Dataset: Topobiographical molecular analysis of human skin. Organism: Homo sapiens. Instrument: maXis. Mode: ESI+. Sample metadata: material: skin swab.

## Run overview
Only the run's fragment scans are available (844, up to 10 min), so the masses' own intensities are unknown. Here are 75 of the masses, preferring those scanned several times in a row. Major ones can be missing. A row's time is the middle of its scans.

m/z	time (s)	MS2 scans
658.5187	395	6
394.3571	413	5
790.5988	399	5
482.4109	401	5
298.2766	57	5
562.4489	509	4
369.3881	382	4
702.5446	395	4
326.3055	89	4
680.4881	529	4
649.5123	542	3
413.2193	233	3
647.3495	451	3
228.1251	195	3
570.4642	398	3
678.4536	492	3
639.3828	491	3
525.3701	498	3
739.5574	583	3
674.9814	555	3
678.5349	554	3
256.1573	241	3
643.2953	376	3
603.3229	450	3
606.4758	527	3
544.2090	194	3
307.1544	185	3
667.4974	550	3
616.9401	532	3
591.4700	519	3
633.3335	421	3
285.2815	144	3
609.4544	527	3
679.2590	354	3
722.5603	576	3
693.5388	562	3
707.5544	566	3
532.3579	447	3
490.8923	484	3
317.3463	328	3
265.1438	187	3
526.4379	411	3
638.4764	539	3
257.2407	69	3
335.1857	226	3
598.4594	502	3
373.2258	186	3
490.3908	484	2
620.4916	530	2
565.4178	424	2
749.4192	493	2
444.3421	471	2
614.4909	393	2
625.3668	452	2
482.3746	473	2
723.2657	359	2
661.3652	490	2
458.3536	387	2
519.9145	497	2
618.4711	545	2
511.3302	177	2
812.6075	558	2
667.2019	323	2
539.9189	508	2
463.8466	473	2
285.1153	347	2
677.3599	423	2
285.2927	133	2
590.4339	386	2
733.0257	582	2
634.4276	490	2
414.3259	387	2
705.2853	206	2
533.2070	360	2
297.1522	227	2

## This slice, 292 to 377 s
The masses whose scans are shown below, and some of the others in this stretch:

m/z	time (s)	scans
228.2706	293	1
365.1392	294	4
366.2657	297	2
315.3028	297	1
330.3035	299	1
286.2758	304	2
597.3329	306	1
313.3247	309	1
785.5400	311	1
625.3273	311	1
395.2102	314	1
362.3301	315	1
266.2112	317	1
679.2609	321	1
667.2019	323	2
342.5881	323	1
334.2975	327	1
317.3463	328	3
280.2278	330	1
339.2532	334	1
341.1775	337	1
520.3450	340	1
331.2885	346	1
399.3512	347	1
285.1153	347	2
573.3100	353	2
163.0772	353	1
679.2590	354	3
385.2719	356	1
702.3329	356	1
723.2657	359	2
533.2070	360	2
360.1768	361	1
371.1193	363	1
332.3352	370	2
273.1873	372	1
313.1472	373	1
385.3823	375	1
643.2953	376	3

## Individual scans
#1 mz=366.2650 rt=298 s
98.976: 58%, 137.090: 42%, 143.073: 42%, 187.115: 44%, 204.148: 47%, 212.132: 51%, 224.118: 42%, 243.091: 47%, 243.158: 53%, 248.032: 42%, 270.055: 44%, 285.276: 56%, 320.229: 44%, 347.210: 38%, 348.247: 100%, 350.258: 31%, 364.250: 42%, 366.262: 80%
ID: Best ion formula, uncertain: C21H36NO4+. This scan alone may not settle the call.

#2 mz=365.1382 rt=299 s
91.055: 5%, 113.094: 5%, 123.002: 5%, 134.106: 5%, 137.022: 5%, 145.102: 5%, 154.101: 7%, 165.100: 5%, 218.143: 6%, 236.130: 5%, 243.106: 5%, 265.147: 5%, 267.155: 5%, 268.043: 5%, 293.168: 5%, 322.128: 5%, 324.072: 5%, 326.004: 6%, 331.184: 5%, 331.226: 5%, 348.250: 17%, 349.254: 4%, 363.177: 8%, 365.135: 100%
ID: Best ion formula, uncertain: C20H22NaO5+. This ion alone may not settle the call.

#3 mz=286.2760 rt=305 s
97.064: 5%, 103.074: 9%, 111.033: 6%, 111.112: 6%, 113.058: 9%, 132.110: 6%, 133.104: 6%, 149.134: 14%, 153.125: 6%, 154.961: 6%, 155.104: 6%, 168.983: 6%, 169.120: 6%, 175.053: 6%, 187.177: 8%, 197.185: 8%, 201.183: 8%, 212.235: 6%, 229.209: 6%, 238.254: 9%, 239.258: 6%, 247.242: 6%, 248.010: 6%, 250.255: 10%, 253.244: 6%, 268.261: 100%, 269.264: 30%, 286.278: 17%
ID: Neutral losses: 2 H2O to 250.255. Fragments: 268.261 C17H34NO+, 238.254 C16H32N+, 113.058 C6H9O2+, 103.074 C5H11O2+. Best ion formula, uncertain: C17H36NO2+. Confidence 0.90.

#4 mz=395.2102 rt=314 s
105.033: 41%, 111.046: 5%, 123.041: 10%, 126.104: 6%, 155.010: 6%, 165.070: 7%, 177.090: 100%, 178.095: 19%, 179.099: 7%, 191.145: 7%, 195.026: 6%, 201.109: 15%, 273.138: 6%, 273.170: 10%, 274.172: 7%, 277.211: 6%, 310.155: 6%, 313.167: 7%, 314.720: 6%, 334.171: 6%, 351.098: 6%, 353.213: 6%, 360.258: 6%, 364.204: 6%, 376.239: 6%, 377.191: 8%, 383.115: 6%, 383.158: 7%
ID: Assigned product ions: 273.170 C14H25O5+, 201.109 C10H17O4+, 177.090 C11H13O2+, 105.033 C7H5O+. Best ion formula, uncertain: C21H31O7+. Confidence 0.69.

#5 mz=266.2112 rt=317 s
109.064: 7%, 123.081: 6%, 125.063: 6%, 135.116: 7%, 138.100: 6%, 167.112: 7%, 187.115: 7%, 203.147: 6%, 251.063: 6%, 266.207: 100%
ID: Ion formula C14H29NNaO2+; adduct and structure open. This ion alone may not settle the call.

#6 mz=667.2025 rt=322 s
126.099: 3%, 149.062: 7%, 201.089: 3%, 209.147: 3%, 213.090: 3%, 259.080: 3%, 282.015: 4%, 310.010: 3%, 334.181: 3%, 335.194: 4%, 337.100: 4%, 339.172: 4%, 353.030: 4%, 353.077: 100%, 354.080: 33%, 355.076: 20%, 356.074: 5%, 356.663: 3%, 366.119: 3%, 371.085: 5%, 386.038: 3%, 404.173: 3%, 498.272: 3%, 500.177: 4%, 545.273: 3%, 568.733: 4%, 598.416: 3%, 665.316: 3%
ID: Best ion formula, uncertain: C32H36NaO14+. This scan alone may not settle the call. Confidence 0.73.

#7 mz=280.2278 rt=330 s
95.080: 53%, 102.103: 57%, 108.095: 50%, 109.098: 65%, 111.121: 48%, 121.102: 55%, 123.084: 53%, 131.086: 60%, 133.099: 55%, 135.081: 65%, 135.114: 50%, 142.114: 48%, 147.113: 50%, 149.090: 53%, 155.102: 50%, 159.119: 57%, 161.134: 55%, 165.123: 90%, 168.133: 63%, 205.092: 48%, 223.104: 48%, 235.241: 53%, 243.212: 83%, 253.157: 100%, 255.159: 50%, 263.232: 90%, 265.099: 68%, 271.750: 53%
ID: Assigned ions: 135.081 C9H11O+, 131.086 C10H11+, 121.102 C9H13+. Best ion formula, uncertain: C17H30NO2+.

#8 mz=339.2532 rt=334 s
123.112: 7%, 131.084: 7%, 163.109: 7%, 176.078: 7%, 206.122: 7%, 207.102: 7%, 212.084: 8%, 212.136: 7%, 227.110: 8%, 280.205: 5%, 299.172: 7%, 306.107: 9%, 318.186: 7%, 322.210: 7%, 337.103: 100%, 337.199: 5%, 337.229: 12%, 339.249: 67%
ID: Best ion formula, uncertain: C18H36NaO4+. This scan alone may not settle the call.

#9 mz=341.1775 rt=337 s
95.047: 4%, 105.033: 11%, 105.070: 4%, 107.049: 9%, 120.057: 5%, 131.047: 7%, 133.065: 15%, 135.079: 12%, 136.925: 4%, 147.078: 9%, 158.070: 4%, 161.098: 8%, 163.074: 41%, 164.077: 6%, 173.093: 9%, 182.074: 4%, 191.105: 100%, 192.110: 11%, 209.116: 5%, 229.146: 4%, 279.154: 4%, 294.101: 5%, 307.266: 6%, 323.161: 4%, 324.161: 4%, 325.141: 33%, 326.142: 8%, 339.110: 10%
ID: [M+H]+ of C21H24O4; a weak lead is Bisphenol A diglycidyl ether, CC(C)(c1ccc(OCC2CO2)cc1)c1ccc(OCC2CO2)cc1 or something close to it. This scan alone may not settle the call. Confidence 0.64.
Chance of each structure for C21H24O4 [M+H]+:
  Bisphenol A diglycidyl ether, CC(C)(c1ccc(OCC2CO2)cc1)c1ccc(OCC2CO2)cc1, p=25%
  CC(C)(c1ccc(OCC2CO2)cc1)c1ccc(OC2CCO2)cc1, p=3%
  not listed, p=72%

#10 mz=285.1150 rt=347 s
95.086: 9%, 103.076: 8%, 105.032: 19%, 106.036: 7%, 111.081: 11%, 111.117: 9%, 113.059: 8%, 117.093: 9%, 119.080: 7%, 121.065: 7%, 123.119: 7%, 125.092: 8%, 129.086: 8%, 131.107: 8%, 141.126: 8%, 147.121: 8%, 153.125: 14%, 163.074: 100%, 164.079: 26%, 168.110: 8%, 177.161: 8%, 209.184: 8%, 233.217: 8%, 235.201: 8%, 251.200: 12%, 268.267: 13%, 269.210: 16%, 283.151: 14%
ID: Likely formula C17H16O4 ([M+H]+, ion C17H17O4+). Confidence 0.76.
Chance of each structure for C17H16O4 [M+H]+:
  CC(COC(=O)c1ccccc1)OC(=O)c1ccccc1, p=46%
  3-benzoyloxypropyl benzoate, O=C(OCCCOC(=O)c1ccccc1)c1ccccc1, p=3%
  not listed, p=51%

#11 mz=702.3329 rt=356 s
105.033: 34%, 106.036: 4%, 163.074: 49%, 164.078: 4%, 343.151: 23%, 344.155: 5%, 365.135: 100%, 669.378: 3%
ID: [2M+NH4]+ of C20H22O5; a weak lead is Di(propylene glycol) dibenzoate, CC(COCC(C)OC(=O)c1ccccc1)OC(=O)c1ccccc1 or something close to it. This ion alone may not settle the call. Confidence 0.52.

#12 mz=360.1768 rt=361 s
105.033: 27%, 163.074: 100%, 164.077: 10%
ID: Assigned product ions: 163.074 C10H11O2+, 105.033 C7H5O+. [M+NH4]+ of C20H22O5; probably Di(propylene glycol) dibenzoate, CC(COCC(C)OC(=O)c1ccccc1)OC(=O)c1ccccc1 or a near isomer. Confidence 0.83. Likely class: Benzene and substituted derivatives.
Chance of each structure for C20H22O5 [M+NH4]+:
  Di(propylene glycol) dibenzoate, CC(COCC(C)OC(=O)c1ccccc1)OC(=O)c1ccccc1, p=31%
  2-(2-benzoyloxypropoxy)propyl benzoate, CC(COC(=O)c1ccccc1)OCC(C)OC(=O)c1ccccc1, p=14%
  2-(1-benzoyloxypropan-2-yloxy)propyl benzoate, CC(COC(=O)c1ccccc1)OC(C)COC(=O)c1ccccc1, p=6%
  3-(3-benzoyloxypropoxy)propyl benzoate, O=C(OCCCOCCCOC(=O)c1ccccc1)c1ccccc1, p=4%
  not listed, p=45%

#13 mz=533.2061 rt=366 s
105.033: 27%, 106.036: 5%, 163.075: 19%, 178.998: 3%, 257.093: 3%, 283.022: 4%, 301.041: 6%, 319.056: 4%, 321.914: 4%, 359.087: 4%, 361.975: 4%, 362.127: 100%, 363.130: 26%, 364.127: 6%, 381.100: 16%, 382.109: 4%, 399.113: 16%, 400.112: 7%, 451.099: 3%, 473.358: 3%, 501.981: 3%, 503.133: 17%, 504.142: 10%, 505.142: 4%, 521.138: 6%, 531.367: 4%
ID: [M+H]+ of C26H25FN8O4, probably C#CCN(Cc1cc2c(=O)[nH]c(C)nc2cc1C)c1ccc(C(=O)NC(CCc2nn[nH]n2)C(=O)O)c(F)c1. Confidence 0.78. Likely class: Benzene and substituted derivatives.
Chance of each structure for C26H25FN8O4 [M+H]+:
  C#CCN(Cc1cc2c(=O)[nH]c(C)nc2cc1C)c1ccc(C(=O)NC(CCc2nn[nH]n2)C(=O)O)c(F)c1, p=78%
  not listed, p=22%

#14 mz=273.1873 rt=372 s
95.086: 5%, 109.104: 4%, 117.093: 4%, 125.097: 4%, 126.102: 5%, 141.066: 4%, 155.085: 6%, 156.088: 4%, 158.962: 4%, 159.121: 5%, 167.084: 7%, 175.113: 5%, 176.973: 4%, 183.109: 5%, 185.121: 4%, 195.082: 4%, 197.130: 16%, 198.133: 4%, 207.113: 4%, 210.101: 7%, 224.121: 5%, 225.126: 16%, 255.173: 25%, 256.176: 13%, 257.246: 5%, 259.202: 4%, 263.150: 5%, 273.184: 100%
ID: Best ion formula, uncertain: C18H25O2+.

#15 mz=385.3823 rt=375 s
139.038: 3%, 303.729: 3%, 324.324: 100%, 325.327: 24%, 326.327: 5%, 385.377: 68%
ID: Best ion formula, uncertain: C23H49N2O2+. This scan alone may not settle the call. Confidence 0.72.
Chance of each structure for C23H48N2O2 [M+H]+:
  N,N-dimethyl-3-(octadecanoylamino)propan-1-amine oxide, CCCCCCCCCCCCCCCCCC(=O)NCCC[N+](C)(C)[O-], p=31%
  not listed, p=69%

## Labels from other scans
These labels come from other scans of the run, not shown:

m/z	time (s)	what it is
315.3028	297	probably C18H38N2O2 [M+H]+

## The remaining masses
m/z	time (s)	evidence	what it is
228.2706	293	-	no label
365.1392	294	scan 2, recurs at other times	tentatively C20H22NaO5+ (perhaps background, or a peak's tail)
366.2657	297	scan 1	tentatively C21H36NO4+
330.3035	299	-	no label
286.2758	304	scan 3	tentatively C17H36NO2+
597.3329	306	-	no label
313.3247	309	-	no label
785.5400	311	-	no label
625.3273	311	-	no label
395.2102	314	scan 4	tentatively C21H31O7+
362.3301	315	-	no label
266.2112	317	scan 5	probably C14H29NNaO2+
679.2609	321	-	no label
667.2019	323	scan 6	tentatively C32H36NaO14+
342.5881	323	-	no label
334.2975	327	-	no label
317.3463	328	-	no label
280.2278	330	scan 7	tentatively C17H30NO2+
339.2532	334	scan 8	tentatively C18H36NaO4+
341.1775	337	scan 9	tentatively Bisphenol A diglycidyl ether or an isomer, C21H24O4 [M+H]+, usually a lab contaminant
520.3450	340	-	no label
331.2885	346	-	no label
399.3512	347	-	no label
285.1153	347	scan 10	probably C17H16O4 [M+H]+
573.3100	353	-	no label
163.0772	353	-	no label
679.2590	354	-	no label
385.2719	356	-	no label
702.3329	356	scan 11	tentatively Di(propylene glycol) dibenzoate or an isomer, C20H22O5 [2M+NH4]+, usually a lab contaminant
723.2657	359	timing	probably [2M+K]+ of the molecule that gives 702.3329 (tentatively Di(propylene glycol) dibenzoate or an isomer), usually a lab contaminant
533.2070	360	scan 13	likely C#CCN(Cc1cc2c(=O)[nH]c(C)nc2cc1C)c1ccc(C(=O)NC(CCc2nn[nH]n2)C(=O)O)c(F)c1, C26H25FN8O4 [M+H]+
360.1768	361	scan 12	likely Di(propylene glycol) dibenzoate or an isomer, C20H22O5 [M+NH4]+, usually a lab contaminant
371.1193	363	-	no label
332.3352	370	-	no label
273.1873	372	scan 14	tentatively C18H25O2+
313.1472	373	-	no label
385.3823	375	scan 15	tentatively C23H49N2O2+
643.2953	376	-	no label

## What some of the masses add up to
- At 356 s, 2 masses probably come from one molecule, tentatively Di(propylene glycol) dibenzoate or an isomer (C20H22O5), usually a lab contaminant: 702.3329 [2M+NH4]+ and 723.2657 [2M+K]+.